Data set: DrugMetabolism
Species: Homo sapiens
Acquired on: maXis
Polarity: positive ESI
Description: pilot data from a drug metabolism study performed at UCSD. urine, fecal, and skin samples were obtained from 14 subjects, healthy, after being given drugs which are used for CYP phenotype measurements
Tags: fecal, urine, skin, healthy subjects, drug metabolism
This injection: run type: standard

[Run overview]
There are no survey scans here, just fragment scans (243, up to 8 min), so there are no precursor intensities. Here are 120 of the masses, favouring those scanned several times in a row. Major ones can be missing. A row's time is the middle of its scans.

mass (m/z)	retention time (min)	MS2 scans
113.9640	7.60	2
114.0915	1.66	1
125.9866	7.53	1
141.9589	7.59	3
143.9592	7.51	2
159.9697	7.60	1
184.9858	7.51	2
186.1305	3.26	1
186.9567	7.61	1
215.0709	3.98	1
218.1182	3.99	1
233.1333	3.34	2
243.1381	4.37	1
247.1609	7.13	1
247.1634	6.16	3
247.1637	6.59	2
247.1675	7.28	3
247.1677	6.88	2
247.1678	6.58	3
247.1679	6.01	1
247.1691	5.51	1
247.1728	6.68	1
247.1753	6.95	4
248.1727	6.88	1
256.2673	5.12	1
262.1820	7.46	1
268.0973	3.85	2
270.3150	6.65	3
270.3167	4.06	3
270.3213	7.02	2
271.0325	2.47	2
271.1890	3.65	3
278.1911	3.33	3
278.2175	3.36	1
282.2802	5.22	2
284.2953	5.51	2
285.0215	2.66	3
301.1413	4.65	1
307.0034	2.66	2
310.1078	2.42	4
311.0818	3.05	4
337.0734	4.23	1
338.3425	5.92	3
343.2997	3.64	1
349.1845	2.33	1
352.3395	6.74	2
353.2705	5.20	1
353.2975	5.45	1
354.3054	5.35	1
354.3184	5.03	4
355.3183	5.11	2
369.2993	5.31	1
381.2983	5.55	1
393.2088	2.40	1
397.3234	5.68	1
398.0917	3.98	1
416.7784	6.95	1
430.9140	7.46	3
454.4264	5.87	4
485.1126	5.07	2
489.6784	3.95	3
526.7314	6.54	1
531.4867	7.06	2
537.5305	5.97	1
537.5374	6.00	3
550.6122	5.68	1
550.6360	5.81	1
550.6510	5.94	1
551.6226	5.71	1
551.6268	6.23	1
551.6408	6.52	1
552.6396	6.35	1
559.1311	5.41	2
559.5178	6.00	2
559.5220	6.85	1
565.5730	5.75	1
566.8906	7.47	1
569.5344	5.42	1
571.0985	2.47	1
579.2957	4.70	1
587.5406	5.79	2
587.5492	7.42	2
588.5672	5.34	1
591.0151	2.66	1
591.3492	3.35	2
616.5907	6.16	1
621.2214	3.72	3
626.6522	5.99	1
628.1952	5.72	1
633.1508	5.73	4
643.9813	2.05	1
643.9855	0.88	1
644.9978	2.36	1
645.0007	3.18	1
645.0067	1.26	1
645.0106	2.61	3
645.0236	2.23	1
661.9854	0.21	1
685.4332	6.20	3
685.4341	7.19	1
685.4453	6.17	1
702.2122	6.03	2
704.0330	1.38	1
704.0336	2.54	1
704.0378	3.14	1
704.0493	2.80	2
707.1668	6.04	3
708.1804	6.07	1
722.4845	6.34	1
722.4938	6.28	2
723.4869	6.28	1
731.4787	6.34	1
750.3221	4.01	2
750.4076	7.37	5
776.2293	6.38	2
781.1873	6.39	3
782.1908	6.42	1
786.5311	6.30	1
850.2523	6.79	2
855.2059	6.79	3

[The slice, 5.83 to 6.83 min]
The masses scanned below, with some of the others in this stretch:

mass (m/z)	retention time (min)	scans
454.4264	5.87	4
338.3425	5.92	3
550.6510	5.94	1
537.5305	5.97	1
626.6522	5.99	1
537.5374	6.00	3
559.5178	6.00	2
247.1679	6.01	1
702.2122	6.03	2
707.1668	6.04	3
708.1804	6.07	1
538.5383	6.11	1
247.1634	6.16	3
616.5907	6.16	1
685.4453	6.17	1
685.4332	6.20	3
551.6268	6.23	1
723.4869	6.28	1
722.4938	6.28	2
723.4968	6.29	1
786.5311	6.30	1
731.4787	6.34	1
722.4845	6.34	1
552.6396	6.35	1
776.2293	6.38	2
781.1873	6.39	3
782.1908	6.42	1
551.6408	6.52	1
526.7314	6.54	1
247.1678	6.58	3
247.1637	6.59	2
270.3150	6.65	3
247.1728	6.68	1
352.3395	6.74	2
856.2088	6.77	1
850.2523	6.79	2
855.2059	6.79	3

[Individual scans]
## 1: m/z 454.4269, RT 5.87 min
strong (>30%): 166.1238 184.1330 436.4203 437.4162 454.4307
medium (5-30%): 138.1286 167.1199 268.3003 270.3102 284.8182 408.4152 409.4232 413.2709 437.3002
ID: Ion formula probably C28H56NO3+. This scan alone may not settle the call.

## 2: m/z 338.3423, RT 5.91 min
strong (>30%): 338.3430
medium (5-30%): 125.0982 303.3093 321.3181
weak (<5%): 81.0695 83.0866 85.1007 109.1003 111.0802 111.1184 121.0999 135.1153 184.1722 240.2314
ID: Ion formula probably C22H44NO+.

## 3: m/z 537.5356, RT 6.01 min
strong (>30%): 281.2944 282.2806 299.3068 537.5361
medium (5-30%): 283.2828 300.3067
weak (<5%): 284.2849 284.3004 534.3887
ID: Tentatively N-[2-(hexadecanoylamino)ethyl]hexadecanamide, CCCCCCCCCCCCCCCC(=O)NCCNC(=O)CCCCCCCCCCCCCCC or a related isomer (C34H68N2O2, [M+H]+). (p = 0.65).
Annotated peaks:
- 281.2944 C18H37N2+
- 282.2806 C18H36NO+
- 299.3068 C18H39N2O+
- 537.5361 precursor

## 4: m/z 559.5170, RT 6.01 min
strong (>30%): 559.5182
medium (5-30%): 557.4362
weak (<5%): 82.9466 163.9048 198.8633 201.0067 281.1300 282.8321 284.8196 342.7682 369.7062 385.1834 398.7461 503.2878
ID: Comes out with scan 3, and the two masses fit one molecule, C34H68N2O2, as [M+H]+ there and [M+Na]+ here. That would make the ion C34H68N2NaO2+.

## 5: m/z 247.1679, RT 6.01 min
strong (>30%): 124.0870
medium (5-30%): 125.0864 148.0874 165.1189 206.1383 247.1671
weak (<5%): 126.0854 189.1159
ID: Ion formula probably C12H19N6+. (p = 0.74).
Annotated peaks:
- 124.0870 C6H10N3+
- 148.0874 C8H10N3+
- 206.1383 C10H16N5+
- 247.1671 precursor

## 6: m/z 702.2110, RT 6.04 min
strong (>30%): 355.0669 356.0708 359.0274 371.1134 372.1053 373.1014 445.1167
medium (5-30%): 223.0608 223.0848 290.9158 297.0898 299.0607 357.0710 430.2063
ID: Reads as siloxane background ion. This scan alone may not settle the call. (p = 0.93)

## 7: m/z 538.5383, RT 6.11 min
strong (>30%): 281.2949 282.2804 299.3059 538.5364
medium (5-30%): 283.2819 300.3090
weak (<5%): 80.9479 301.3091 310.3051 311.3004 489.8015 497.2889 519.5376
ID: Tentatively N-[2-(hexadecanoylamino)ethyl]hexadecanamide, CCCCCCCCCCCCCCCC(=O)NCCNC(=O)CCCCCCCCCCCCCCC or a related isomer (C34H68N2O2, [M+H]+). (p = 0.59) Class: Fatty Acyls. The selected precursor is its M+1 isotope peak.

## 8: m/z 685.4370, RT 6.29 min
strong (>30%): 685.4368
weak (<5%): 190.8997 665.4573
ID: Ion formula C42H63NaO4P+; adduct and structure open. Another ion of the same compound would help confirm this.

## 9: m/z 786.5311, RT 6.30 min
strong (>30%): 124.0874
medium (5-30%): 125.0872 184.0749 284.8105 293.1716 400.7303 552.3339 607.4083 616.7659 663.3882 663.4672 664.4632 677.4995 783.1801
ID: Ion formula probably C42H77NO10P+. (p = 0.78). Class: Glycerophospholipids. This scan alone may not settle the call.
Annotated peaks:
- 184.0749 C12H10NO+
- 293.1716 C17H25O4+
- 607.4083 C35H60O6P+
- 664.4632 C38H67NO6P+

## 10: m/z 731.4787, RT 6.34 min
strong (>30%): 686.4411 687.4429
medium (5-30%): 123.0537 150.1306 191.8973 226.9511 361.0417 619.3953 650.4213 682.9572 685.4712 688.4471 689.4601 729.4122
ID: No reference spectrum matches. Candidate ion formulas, none certain: C48H63N2O4+ 0.22; C41H67N2O9+ 0.11. Neutral losses: CH2O2 to 685.4712.

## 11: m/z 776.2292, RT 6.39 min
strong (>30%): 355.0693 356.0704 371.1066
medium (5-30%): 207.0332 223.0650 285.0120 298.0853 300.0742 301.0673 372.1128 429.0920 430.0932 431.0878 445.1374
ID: Reads as siloxane background ion. This scan alone may not settle the call. (p = 0.93)

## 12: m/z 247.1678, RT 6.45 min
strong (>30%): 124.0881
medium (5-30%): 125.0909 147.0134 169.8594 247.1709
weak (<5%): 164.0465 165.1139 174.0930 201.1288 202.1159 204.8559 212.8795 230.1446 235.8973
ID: Ion formula probably C16H23O2+. (p = 0.76)

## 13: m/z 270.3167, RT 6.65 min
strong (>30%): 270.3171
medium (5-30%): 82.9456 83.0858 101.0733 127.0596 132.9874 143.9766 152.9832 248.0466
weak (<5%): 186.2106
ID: Ion formula probably C18H40N+. This scan alone may not settle the call.

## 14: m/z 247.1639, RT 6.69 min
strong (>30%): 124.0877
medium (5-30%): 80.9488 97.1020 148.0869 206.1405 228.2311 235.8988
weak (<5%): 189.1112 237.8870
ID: Ion formula probably C12H19N6+. (p = 0.85).
Annotated peaks:
- 97.1020 C7H13+
- 124.0877 C6H10N3+
- 148.0869 C8H10N3+
- 189.1112 C10H13N4+
- 206.1405 C10H16N5+

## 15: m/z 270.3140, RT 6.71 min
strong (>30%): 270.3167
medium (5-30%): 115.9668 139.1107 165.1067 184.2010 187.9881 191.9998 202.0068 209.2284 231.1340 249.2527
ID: Ion formula probably C18H40N+. This scan alone may not settle the call.

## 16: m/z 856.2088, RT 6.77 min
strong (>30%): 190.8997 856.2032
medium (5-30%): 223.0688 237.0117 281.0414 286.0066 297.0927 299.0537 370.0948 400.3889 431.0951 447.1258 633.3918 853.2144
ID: Ion formula probably C42H40NaO18+. The selected precursor is its M+1 isotope peak.

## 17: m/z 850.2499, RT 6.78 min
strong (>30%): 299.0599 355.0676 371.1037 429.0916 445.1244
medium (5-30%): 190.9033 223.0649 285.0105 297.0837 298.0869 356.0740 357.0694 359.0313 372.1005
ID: Reads as siloxane background ion. This scan alone may not settle the call. (p = 0.93)

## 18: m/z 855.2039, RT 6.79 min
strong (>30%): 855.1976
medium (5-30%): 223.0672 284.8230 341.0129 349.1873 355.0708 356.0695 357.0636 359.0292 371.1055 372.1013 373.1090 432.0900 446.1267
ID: Reads as siloxane background ion. This scan alone may not settle the call. (p = 0.93)

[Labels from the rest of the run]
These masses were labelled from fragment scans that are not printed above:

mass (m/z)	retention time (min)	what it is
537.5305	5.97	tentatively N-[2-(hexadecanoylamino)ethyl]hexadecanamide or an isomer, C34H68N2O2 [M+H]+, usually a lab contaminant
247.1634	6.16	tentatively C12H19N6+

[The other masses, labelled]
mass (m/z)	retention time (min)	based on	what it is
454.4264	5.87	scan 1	tentatively C28H56NO3+
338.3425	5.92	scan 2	tentatively C22H44NO+
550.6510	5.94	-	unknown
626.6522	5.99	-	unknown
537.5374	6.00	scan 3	tentatively N-[2-(hexadecanoylamino)ethyl]hexadecanamide or an isomer, C34H68N2O2 [M+H]+, usually a lab contaminant
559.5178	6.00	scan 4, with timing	probably [M+Na]+ of the molecule that gives 537.5374 (tentatively N-[2-(hexadecanoylamino)ethyl]hexadecanamide or an isomer), usually a lab contaminant
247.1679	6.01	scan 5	tentatively C12H19N6+
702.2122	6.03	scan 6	probably a siloxane background ion
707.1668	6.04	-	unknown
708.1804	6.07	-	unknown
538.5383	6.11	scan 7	perhaps an isotope peak of C34H69N2O2+
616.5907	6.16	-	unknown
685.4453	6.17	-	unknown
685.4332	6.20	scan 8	probably C42H63NaO4P+
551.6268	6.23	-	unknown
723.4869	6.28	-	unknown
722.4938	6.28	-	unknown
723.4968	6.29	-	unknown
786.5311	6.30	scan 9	tentatively C42H77NO10P+
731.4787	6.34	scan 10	unknown
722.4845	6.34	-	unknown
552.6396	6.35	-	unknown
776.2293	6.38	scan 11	probably a siloxane background ion
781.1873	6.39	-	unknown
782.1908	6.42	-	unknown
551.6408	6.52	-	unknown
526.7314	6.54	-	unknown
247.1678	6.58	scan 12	tentatively C16H23O2+
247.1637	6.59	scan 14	tentatively C12H19N6+
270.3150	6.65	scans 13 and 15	tentatively C18H40N+
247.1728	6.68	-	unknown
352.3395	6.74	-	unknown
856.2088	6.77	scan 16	perhaps an isotope peak of C42H40NaO18+
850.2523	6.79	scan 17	probably a siloxane background ion
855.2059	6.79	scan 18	probably a siloxane background ion

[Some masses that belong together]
- At 6.00 min, 2 masses probably come from one molecule, tentatively N-[2-(hexadecanoylamino)ethyl]hexadecanamide or an isomer (C34H68N2O2), usually a lab contaminant: 537.5374 [M+H]+ and 559.5178 [M+Na]+.